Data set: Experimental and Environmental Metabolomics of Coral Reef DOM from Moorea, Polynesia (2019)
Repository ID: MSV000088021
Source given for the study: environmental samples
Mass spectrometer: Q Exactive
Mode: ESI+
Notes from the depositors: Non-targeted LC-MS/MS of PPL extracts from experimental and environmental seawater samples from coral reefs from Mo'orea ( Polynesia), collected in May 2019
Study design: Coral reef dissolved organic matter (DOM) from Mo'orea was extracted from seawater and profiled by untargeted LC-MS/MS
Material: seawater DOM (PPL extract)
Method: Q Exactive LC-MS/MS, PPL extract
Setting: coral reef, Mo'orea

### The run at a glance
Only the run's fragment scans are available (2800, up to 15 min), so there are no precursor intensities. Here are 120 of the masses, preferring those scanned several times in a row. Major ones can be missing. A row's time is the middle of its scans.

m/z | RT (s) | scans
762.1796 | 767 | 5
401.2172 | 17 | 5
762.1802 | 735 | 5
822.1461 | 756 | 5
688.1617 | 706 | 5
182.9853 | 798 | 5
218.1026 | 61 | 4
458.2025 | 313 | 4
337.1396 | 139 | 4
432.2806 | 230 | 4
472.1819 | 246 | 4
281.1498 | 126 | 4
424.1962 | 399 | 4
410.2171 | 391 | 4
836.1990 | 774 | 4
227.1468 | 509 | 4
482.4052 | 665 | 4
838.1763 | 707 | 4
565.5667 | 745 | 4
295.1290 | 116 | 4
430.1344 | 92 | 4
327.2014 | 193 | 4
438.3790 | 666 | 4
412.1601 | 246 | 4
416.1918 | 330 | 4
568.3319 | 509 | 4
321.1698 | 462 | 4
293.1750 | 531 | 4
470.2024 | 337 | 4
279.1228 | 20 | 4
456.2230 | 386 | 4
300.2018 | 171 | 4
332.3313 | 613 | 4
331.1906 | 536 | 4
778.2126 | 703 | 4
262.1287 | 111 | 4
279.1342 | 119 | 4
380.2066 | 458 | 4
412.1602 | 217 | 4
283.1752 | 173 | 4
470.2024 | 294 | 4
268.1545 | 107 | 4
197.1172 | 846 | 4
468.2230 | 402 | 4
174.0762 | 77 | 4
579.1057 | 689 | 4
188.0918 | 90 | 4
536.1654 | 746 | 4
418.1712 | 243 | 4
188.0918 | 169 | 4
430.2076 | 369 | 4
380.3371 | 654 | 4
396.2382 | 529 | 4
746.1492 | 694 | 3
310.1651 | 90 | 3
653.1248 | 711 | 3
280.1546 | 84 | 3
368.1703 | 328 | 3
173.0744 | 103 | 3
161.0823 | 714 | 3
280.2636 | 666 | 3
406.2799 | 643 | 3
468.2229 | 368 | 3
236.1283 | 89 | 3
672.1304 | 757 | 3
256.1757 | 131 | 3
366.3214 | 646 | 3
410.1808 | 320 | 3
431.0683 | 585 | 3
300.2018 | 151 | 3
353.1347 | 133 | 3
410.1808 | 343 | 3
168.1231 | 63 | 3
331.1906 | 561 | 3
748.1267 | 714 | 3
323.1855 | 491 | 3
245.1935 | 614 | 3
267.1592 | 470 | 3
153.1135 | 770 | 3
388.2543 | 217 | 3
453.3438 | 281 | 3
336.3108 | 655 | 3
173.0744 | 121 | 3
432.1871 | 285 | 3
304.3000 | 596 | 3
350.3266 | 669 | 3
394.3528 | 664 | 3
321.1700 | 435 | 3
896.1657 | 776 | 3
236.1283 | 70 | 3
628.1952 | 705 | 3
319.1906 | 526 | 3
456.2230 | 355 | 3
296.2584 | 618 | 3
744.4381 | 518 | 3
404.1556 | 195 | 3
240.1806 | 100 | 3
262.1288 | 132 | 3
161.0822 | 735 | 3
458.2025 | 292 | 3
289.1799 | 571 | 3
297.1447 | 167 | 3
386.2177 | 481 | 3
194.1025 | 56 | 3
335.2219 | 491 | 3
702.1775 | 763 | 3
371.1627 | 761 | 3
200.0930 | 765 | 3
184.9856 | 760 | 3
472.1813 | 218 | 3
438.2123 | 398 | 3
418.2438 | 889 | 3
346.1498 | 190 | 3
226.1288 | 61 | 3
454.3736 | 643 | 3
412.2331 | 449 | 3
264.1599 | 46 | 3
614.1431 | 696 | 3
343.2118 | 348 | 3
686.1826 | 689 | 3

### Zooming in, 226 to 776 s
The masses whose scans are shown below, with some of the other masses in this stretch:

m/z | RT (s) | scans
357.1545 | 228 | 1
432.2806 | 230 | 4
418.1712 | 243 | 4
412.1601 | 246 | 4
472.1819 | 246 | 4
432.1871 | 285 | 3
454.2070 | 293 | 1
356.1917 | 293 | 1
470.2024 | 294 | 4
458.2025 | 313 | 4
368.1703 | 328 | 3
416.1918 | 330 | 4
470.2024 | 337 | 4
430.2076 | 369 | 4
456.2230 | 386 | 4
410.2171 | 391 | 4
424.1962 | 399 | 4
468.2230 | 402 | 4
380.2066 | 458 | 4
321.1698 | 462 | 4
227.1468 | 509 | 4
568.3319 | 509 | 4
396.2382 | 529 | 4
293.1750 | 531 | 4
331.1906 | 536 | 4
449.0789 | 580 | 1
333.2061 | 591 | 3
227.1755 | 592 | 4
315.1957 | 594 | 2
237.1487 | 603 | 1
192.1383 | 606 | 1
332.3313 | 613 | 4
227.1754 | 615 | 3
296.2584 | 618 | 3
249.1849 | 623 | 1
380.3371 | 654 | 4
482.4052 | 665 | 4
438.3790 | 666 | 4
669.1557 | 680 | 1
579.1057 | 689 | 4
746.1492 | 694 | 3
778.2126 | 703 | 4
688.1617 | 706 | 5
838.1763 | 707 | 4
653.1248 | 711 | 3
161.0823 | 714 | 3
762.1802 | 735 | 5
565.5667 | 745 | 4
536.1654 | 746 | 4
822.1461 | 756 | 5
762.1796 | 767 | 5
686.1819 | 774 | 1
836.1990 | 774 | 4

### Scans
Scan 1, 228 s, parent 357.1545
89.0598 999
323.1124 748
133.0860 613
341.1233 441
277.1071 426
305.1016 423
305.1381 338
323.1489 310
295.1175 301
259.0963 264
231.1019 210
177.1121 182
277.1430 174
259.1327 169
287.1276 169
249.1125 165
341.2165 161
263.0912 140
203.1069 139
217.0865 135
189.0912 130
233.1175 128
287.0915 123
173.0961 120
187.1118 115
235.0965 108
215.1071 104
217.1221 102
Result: Fragment formulas: 323.1124 C16H19O7+, 133.0860 C6H13O3+, 89.0598 C4H9O2+. Likely formula C17H24O8 ([M+H]+, ion C17H25O8+). Estimated probability 0.79.
Structure candidates for C17H24O8 [M+H]+, most likely first: CC(=O)OC1C(O)C2OC3CC(C)C(=O)C(O)C3(CO)C1(C)C21CO1: 0.25 | not listed: 0.75

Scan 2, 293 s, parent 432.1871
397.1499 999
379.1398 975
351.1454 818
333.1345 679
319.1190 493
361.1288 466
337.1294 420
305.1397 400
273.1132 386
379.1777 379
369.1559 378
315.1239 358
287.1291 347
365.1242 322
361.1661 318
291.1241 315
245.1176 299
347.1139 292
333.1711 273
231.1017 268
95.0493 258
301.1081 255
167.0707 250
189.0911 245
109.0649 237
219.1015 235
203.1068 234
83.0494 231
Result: Assigned ions: 397.1499 C19H25O9+, 379.1398 C19H23O8+, 333.1345 C18H21O6+. Likely formula C19H26O10 ([M+NH4]+, ion C19H30NO10+). Estimated probability 0.91.

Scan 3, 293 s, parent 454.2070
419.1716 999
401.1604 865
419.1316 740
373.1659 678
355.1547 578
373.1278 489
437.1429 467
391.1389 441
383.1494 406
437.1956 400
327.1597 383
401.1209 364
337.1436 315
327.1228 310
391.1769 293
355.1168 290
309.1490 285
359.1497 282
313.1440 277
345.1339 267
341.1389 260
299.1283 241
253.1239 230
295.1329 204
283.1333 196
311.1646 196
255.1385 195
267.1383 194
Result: Assigned product ions: 419.1716 C22H27O8+, 401.1604 C22H25O7+. Likely formula C22H28O9 ([M+NH4]+, ion C22H32NO9+). Estimated probability 0.95.

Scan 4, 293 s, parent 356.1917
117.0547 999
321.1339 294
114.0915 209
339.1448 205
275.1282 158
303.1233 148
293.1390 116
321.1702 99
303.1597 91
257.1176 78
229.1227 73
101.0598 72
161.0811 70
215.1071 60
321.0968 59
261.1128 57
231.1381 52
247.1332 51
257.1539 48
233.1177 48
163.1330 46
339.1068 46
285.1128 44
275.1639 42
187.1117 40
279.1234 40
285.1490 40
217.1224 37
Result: Fragments: 117.0547 C5H9O3+, 101.0598 C5H9O2+. The ion is C14H30NO9+. Estimated probability 0.91.

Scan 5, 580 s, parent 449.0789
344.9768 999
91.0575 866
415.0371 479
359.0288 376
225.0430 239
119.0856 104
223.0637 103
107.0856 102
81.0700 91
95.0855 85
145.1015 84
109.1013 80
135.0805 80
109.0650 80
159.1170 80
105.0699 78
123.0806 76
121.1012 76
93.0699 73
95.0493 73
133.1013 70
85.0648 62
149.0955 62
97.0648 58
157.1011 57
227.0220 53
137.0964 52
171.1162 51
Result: Low-mass fragments fit 145.1015 C11H13+, 119.0856 C9H11+, 107.0856 C8H11+, 95.0855 C7H11+, 81.0700 C6H9+.

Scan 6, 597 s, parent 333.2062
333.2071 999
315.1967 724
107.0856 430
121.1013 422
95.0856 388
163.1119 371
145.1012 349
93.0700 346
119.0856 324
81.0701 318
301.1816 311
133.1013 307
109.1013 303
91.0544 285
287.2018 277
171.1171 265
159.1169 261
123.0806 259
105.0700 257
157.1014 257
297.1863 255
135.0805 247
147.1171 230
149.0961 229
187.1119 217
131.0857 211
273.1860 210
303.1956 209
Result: Fragment formulas: 315.1967 C20H27O3+, 121.1013 C9H13+, 107.0856 C8H11+, 95.0856 C7H11+. Level 3: related to the [M+H-2H2O]+ ion of a known compound, CC1CCC2(CO)C(C(=O)O)=CCCC2C1(C)CCC(CO)CCO, with +O -H2 (+13.9793 Da). That gives C20H29O4+. The formula is firmer than the structure.

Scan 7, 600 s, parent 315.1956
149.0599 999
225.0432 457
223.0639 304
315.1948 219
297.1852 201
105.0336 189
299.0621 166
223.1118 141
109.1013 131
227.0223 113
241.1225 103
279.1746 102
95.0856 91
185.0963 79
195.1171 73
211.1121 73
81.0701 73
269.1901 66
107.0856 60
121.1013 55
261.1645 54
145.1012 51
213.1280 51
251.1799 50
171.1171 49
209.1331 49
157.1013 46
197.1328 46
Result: Assigned ions: 297.1852 C20H25O2+, 149.0599 C9H9O2+, 109.1013 C8H13+, 105.0336 C7H5O+. The ion is C20H27O3+. Estimated probability 1.00.

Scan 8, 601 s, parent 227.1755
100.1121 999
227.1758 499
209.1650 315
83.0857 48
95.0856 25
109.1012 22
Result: Peaks explained: 209.1650 C12H21N2O+, 100.1121 C6H14N+. The ion is C12H23N2O2+. Estimated probability 1.00.

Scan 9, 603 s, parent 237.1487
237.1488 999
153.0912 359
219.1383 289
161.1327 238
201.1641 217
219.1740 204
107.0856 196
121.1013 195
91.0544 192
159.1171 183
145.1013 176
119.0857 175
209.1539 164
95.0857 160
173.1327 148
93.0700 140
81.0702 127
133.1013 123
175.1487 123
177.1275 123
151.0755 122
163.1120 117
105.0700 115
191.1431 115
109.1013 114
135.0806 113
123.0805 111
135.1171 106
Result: Fragments: 219.1383 C14H19O2+, 161.1327 C12H17+, 153.0912 C9H13O2+, 121.1013 C9H13+, 107.0856 C8H11+, 91.0544 C7H7+. The ion is C14H21O3+. Estimated probability 0.99.

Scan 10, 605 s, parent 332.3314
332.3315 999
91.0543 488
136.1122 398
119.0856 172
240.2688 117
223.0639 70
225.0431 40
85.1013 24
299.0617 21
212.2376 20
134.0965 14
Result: Assigned product ions: 136.1122 C9H14N+, 119.0856 C9H11+, 91.0543 C7H7+. The ion is C23H42N+. Estimated probability 1.00.

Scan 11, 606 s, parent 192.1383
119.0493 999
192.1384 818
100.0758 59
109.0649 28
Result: The ion is C12H18NO+. Estimated probability 1.00. Likely class: Benzene and substituted derivatives.

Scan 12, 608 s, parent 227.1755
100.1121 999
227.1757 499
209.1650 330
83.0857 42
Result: The ion is C12H23N2O2+. Estimated probability 1.00.

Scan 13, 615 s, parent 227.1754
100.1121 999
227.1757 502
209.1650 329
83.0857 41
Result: Peaks explained: 209.1650 C12H21N2O+, 100.1121 C6H14N+, 83.0857 C6H11+. The ion is C12H23N2O2+. Estimated probability 1.00.

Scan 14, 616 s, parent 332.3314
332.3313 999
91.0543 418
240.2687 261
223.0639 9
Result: Peaks explained: 240.2687 C16H34N+, 91.0543 C7H7+. The ion is C23H42N+. Estimated probability 1.00. Likely class: Benzene and substituted derivatives.

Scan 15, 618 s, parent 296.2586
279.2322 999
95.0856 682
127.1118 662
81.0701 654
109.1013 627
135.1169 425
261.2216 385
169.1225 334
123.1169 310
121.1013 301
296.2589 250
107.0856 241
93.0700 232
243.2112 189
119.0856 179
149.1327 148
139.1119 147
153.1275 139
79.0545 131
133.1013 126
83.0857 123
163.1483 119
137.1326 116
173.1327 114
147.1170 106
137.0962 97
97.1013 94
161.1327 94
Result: Assigned ions: 279.2322 C18H31O2+, 127.1118 C8H15O+, 95.0856 C7H11+. The ion is C18H34NO2+. Estimated probability 1.00. Likely class: Fatty Acyls.

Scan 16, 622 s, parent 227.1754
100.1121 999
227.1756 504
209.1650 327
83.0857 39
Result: Assigned ions: 209.1650 C12H21N2O+, 100.1121 C6H14N+. The ion is C12H23N2O2+. Estimated probability 1.00.

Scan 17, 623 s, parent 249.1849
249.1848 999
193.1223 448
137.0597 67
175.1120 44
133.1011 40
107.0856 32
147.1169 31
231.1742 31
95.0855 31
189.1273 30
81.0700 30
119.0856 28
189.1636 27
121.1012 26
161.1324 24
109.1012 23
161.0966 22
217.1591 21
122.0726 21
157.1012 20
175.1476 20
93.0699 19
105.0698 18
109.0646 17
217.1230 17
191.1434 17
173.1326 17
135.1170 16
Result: Fragment formulas: 193.1223 C12H17O2+, 175.1120 C12H15O+, 137.0597 C8H9O2+, 133.1011 C10H13+. Likely formula C16H24O2 ([M+H]+, ion C16H25O2+). Estimated probability 0.83.
Structure candidates for C16H24O2 [M+H]+, most likely first: 3',5'-Bis(tert-butyl)-4'-hydroxyacetophenone, CC(=O)c1cc(C(C)(C)C)c(O)c(C(C)(C)C)c1: 0.07 | CCC1CCC2=C(CCC3(CC)C(=O)CCC23)O1: 0.05 | not listed: 0.88

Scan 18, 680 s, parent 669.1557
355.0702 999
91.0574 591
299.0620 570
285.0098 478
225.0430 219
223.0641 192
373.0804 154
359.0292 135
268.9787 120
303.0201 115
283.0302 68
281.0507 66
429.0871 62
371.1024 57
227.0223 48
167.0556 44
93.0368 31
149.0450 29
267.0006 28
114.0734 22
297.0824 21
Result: Likely siloxane background ion. Estimated probability 0.95.

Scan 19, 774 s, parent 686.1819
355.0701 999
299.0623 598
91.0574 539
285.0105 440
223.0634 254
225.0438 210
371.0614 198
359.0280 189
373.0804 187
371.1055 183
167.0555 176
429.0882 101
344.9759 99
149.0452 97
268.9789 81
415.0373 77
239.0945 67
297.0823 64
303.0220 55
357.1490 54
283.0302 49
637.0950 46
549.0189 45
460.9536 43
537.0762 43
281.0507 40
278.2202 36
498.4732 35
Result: Likely siloxane background ion. Estimated probability 0.95.

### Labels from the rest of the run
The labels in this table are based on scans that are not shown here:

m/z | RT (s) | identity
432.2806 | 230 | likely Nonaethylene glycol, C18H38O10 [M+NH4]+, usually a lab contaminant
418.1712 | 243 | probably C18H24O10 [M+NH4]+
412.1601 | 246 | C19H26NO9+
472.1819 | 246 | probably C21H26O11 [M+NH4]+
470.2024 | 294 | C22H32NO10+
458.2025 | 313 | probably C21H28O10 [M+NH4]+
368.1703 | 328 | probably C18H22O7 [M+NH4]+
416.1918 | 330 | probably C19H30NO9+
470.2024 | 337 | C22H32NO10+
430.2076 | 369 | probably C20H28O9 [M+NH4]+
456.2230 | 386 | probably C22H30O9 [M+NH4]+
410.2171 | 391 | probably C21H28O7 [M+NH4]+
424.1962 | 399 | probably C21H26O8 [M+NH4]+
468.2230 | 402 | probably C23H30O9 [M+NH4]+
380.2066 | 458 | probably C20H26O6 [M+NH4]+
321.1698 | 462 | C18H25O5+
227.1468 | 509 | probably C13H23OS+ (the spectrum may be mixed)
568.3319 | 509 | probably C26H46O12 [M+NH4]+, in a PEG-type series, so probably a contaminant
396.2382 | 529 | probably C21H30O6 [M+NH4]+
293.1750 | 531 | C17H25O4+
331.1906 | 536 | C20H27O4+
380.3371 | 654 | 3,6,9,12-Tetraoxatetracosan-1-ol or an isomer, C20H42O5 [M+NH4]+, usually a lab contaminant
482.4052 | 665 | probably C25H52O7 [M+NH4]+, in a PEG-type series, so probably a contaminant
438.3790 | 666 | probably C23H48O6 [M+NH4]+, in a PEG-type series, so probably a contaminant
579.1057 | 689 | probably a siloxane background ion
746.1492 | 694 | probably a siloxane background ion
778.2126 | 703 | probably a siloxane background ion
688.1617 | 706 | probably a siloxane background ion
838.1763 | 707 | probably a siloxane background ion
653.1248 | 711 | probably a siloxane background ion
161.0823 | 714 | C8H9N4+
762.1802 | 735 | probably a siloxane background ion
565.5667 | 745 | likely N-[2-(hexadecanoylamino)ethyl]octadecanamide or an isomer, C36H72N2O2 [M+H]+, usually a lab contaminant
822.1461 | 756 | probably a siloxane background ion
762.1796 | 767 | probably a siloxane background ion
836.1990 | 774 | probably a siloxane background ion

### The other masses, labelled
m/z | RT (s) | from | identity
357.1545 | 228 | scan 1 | probably C17H24O8 [M+H]+
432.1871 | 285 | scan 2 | probably C19H26O10 [M+NH4]+
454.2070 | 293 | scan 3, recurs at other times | probably C22H28O9 [M+NH4]+ (perhaps background, or a peak's tail)
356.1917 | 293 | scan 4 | C14H30NO9+
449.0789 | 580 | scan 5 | unknown
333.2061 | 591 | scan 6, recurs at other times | C20H29O4+ (perhaps background, or a peak's tail)
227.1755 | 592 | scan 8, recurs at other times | C12H23N2O2+ (perhaps background, or a peak's tail)
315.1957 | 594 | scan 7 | C20H27O3+
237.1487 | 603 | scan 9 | C14H21O3+
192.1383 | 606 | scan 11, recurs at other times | C12H18NO+ (perhaps background, or a peak's tail)
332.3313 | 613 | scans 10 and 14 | C23H42N+
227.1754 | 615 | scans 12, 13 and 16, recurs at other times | C12H23N2O2+ (perhaps background, or a peak's tail)
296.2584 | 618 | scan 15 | C18H34NO2+
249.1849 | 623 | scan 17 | probably C16H24O2 [M+H]+
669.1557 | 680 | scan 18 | probably a siloxane background ion
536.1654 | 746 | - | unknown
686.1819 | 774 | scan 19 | probably a siloxane background ion